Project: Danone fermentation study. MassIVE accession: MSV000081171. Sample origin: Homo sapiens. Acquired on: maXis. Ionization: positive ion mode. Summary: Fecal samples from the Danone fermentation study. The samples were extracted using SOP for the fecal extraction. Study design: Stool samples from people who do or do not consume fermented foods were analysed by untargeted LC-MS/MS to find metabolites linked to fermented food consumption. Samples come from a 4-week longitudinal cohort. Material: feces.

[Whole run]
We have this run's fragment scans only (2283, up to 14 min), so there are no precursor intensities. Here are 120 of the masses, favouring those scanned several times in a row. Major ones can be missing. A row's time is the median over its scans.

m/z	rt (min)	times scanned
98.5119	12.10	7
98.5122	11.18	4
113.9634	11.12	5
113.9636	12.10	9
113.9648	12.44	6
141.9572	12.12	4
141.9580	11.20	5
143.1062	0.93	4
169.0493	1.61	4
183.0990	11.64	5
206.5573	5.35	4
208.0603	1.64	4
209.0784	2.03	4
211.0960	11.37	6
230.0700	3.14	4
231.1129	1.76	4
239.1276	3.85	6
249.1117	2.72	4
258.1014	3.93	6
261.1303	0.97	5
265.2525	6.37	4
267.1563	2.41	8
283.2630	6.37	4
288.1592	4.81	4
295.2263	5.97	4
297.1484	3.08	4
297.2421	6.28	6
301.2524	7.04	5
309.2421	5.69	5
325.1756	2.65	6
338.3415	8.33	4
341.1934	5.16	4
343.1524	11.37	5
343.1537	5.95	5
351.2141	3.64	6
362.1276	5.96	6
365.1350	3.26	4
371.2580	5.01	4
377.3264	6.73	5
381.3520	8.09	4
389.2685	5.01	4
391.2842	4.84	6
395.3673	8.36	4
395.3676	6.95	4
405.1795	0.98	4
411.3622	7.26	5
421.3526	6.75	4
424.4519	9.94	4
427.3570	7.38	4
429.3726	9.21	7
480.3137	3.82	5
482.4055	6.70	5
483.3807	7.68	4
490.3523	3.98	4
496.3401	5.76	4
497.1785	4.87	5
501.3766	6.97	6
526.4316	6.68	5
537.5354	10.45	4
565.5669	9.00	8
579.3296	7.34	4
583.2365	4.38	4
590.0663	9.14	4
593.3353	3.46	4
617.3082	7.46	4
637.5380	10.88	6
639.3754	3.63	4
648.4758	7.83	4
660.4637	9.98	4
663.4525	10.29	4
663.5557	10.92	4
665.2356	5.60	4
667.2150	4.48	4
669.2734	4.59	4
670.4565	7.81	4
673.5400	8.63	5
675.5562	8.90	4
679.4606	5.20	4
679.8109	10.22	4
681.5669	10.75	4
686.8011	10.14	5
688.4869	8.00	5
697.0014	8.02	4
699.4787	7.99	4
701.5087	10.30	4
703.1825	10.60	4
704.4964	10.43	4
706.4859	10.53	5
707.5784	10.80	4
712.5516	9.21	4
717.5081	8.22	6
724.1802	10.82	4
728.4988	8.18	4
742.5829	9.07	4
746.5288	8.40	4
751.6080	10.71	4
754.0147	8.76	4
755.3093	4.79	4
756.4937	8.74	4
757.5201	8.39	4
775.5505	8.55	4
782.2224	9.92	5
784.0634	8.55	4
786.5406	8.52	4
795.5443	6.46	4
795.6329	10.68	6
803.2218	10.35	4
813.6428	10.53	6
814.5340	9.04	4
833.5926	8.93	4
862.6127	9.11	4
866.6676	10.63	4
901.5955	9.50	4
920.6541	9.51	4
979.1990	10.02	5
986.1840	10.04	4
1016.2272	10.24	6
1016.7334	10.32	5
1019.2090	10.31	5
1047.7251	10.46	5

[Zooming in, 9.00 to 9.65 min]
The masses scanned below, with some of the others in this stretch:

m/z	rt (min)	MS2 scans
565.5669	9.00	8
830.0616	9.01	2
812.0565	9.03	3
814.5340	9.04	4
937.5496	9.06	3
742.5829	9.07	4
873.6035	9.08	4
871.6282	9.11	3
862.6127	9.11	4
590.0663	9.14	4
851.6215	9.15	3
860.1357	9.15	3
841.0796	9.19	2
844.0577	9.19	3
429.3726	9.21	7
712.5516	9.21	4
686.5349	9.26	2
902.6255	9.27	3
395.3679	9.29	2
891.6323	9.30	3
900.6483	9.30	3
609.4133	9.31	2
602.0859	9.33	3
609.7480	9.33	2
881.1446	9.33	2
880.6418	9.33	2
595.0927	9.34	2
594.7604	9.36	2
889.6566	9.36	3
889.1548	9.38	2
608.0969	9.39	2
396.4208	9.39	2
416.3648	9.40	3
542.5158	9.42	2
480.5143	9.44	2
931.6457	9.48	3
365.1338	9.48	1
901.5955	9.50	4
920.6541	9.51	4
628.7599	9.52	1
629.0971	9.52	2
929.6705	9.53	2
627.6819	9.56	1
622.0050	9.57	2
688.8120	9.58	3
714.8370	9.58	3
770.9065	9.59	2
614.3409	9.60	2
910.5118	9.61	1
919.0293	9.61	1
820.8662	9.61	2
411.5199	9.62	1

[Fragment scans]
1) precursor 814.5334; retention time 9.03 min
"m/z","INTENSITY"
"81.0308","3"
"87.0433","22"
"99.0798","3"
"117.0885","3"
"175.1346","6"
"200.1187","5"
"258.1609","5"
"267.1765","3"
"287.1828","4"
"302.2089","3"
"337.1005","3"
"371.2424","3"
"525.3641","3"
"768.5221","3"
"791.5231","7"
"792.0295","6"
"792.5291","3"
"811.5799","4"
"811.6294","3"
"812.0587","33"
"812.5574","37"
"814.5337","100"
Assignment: Small ions: 87.0433 C4H7O2+.

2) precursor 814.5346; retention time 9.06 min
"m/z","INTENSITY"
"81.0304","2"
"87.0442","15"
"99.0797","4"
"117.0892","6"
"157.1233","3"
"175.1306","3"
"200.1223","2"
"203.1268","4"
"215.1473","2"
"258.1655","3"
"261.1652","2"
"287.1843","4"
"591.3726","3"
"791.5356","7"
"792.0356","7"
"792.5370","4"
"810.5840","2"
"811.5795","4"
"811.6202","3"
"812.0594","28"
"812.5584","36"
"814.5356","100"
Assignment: Small ions: 157.1233 C9H17O2+, 87.0442 C4H7O2+.

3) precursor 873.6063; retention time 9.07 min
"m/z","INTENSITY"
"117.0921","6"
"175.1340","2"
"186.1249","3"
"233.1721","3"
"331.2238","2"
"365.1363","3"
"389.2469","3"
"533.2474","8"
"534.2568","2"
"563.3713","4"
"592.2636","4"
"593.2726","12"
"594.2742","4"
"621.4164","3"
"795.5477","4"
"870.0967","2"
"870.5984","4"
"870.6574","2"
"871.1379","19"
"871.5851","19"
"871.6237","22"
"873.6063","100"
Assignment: Small ions: 117.0921 C6H13O2+.

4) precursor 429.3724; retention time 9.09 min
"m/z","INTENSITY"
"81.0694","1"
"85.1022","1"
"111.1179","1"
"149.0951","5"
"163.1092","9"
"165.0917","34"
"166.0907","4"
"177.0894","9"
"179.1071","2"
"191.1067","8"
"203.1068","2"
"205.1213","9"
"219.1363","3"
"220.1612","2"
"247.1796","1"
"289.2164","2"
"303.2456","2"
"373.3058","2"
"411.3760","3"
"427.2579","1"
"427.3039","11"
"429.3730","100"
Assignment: Likely formula C29H48O2 ([M+H]+, ion C29H49O2+). Class: Prenol lipids.
Candidates for C29H48O2 [M+H]+, with the chance of each: Cc1c(C)c2c(c(C)c1O)CCC(C)(C=CCC(C)CCCC(C)CCCC(C)C)O2, p=25%; Cc1c(C)c2c(c(C)c1O)CCC(C)(CCCC(C)CCCC(C)CCC1CC1C)O2, p=4%; C=C(C)C(CCC(C)CCCC(C)C)CCC1(C)CCc2c(C)c(O)c(C)c(C)c2O1, p=3%; not listed, p=68%
Fragment ions: 81.0694: C6H9+; 85.1022: C6H13+; 149.0951: C10H13O+; 165.0917: C10H13O2+; 177.0894: C11H13O2+; 179.1071: C11H15O2+; 191.1067: C12H15O2+; 203.1068: C13H15O2+; 205.1213: C13H17O2+; 219.1363: C14H19O2+; 289.2164: C19H29O2+ (loss of C10H20); 429.3730: precursor

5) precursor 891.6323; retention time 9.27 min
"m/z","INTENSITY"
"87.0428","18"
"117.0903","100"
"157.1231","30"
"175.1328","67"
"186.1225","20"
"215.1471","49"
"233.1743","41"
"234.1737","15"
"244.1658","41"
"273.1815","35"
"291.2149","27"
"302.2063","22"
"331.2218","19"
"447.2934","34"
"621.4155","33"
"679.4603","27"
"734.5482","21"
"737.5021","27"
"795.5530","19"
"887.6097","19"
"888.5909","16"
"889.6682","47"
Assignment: Small ions: 157.1231 C9H17O2+, 87.0428 C4H7O2+.

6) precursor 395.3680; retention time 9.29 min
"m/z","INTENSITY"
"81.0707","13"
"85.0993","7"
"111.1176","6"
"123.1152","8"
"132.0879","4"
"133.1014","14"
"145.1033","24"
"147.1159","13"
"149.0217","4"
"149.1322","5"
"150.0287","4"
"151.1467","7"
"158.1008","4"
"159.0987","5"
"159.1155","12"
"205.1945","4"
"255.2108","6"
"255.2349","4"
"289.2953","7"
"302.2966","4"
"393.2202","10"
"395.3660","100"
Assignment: Ion formula probably C29H47+.

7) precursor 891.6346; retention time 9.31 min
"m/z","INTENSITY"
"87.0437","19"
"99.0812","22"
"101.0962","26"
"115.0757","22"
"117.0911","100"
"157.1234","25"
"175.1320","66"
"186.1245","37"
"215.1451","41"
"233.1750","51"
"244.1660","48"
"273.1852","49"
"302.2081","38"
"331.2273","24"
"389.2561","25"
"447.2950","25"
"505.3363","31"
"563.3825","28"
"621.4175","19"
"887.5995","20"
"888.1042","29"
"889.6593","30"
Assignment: Small ions: 157.1234 C9H17O2+, 87.0437 C4H7O2+.

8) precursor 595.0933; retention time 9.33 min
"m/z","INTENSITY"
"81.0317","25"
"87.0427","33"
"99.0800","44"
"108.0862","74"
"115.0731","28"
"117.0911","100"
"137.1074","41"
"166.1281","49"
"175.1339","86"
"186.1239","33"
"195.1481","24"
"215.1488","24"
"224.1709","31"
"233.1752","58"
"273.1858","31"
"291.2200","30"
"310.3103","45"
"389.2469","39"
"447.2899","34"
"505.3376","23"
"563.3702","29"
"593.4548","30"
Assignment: Small ions: 137.1074 C8H13N2+, 87.0427 C4H7O2+.

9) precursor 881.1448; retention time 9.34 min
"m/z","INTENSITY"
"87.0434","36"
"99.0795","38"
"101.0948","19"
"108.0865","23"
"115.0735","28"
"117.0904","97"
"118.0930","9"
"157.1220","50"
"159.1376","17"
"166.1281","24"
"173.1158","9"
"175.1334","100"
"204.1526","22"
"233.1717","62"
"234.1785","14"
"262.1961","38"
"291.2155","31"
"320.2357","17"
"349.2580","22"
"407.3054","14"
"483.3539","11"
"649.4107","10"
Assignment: Small ions: 87.0434 C4H7O2+.

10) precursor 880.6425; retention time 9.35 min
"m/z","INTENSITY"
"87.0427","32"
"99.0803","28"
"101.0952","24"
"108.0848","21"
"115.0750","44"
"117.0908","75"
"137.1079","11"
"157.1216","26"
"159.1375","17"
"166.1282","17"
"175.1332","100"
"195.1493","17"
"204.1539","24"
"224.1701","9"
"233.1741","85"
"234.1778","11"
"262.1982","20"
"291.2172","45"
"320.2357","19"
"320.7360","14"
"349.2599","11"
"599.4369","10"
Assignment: Small ions: 137.1079 C8H13N2+, 87.0427 C4H7O2+.

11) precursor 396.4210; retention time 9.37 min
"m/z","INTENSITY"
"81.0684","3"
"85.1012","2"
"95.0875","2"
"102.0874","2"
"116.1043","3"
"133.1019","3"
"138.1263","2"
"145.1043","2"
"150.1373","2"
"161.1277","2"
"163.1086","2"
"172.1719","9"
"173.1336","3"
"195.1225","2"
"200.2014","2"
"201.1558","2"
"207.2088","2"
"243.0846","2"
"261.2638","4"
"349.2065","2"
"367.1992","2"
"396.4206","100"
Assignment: Ion formula probably C26H54NO+. A better scan would help confirm this.

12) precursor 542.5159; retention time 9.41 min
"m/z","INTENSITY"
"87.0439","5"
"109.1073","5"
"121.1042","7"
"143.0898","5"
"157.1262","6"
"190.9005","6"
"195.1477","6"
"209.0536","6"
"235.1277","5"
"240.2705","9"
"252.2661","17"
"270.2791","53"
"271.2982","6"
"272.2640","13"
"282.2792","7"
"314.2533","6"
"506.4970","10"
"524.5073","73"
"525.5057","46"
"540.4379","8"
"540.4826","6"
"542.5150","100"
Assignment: Tentatively the lipid Cer 33:0;O3 (C33H67NO4, [M+H]+).
Fragment ions: 87.0439: C4H7O2+; 252.2661: C17H34N+; 270.2791: C17H36NO+; 271.2982: C18H39O+; 282.2792: C18H36NO+; 506.4970: C33H64NO2+ (loss of 2 H2O); 524.5073: C33H66NO3+ (loss of H2O); 542.5150: precursor

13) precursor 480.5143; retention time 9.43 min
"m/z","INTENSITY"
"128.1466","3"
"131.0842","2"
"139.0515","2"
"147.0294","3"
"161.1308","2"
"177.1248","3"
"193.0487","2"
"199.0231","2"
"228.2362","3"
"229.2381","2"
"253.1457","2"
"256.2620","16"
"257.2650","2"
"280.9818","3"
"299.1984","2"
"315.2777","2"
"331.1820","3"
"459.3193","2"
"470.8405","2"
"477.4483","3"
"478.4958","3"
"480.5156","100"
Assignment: Ion formula probably C32H66NO+.

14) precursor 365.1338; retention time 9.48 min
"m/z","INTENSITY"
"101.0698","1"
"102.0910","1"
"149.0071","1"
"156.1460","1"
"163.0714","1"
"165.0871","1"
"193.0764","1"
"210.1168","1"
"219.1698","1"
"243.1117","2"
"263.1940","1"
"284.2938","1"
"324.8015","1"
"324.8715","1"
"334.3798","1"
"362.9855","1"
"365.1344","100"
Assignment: Ion formula probably C20H22NaO5+. A better scan would help confirm this.

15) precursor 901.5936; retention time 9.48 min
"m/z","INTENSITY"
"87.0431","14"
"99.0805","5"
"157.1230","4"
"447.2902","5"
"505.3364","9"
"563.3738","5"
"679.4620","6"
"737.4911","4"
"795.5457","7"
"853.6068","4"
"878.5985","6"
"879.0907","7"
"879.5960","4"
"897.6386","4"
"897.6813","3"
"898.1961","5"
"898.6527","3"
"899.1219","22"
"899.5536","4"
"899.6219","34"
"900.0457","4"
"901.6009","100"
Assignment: Small ions: 87.0431 C4H7O2+.

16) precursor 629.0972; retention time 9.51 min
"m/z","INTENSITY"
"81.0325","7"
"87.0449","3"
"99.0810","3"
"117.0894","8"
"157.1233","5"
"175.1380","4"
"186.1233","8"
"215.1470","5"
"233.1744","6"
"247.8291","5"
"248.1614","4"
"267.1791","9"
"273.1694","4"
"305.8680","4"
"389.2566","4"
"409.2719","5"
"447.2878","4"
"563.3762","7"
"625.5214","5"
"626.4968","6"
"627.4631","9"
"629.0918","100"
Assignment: Likely inorganic or metal-containing ion. A better scan would help confirm this.

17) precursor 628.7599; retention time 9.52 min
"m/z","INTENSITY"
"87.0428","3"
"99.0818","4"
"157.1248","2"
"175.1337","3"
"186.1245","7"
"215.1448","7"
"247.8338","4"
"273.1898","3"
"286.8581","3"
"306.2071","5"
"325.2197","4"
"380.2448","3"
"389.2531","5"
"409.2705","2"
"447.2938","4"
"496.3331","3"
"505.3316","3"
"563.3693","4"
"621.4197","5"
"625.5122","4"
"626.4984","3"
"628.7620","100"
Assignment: Likely inorganic or metal-containing ion. A better scan would help confirm this.

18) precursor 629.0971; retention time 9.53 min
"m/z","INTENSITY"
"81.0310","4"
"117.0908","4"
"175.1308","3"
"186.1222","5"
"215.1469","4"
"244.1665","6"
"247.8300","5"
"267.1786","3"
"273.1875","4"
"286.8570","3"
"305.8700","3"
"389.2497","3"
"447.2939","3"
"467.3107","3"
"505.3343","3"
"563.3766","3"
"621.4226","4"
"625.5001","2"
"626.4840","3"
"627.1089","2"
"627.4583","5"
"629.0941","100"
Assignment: Likely inorganic or metal-containing ion. A better scan would help confirm this.

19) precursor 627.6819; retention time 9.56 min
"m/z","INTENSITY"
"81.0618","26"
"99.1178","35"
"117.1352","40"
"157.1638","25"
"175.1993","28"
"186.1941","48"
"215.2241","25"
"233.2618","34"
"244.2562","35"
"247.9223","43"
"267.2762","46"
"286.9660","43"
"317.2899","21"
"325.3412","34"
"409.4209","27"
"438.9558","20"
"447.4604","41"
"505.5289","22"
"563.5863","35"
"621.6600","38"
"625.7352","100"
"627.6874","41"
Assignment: Small ions: 99.1178 C7H15+.

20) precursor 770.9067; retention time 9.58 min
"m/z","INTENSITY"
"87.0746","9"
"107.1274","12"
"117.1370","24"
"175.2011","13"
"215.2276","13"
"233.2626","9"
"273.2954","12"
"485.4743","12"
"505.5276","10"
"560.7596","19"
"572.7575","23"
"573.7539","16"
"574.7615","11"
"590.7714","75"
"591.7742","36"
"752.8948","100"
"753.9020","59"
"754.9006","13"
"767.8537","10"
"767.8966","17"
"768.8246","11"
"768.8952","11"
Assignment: Precursor loses H2O to 752.8948. Small ions: 117.1370 C6H17N2+.

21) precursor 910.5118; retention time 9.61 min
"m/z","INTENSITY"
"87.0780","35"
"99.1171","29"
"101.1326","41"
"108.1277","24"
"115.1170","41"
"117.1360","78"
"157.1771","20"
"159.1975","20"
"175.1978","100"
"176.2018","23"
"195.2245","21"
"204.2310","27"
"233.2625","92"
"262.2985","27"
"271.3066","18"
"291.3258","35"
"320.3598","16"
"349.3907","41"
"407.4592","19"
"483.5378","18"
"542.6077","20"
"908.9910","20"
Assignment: Small ions: 101.1326 C7H17+, 99.1171 C7H15+.

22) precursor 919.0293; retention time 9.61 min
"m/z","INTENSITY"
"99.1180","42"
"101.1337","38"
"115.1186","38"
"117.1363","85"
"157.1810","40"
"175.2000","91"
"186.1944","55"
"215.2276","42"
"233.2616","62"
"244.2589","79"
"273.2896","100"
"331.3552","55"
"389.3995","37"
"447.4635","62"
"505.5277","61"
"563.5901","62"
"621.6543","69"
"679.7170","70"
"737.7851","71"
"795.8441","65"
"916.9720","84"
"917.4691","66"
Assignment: Small ions: 101.1337 C7H17+, 99.1180 C7H15+.

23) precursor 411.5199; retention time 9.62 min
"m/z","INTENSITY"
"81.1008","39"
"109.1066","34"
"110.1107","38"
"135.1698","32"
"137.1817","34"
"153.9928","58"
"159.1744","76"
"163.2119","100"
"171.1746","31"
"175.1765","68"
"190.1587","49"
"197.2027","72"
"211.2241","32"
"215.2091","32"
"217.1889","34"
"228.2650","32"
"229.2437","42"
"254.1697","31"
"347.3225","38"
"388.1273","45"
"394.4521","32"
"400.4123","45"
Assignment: Small ions: 159.1744 C10H23O+.

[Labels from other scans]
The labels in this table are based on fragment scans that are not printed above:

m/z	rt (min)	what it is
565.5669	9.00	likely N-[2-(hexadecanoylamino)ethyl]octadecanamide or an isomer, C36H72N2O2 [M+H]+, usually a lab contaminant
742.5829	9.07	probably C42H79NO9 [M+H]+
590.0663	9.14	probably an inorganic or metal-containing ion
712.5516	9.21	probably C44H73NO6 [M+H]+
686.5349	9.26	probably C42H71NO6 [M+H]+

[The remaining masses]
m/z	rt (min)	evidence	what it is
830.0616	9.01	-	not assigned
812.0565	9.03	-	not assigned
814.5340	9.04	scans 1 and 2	not assigned
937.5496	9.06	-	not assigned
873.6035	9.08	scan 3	not assigned
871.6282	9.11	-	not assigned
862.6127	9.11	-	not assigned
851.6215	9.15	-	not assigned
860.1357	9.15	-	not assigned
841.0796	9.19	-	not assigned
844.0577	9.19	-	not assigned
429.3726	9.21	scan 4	probably C29H48O2 [M+H]+
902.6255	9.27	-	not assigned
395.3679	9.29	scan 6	tentatively C29H47+
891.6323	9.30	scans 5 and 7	not assigned
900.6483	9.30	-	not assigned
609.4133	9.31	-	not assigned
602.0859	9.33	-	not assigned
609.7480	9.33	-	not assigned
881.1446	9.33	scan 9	not assigned
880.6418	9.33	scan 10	not assigned
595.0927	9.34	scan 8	not assigned
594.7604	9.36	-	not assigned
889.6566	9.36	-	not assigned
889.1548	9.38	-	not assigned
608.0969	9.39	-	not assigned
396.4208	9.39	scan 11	tentatively C26H54NO+
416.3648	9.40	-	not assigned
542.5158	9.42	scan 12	tentatively Cer 33:0;O3, C33H67NO4 [M+H]+
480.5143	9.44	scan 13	tentatively C32H66NO+
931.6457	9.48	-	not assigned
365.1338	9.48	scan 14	tentatively C20H22NaO5+
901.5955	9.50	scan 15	not assigned
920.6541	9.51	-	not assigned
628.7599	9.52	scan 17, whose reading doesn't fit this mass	not assigned
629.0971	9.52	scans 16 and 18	probably an inorganic or metal-containing ion
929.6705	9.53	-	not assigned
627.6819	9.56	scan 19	not assigned
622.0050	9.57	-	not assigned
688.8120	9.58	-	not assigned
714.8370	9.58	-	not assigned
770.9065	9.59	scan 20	not assigned
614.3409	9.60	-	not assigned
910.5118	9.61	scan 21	not assigned
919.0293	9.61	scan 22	not assigned
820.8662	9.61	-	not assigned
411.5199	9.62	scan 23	not assigned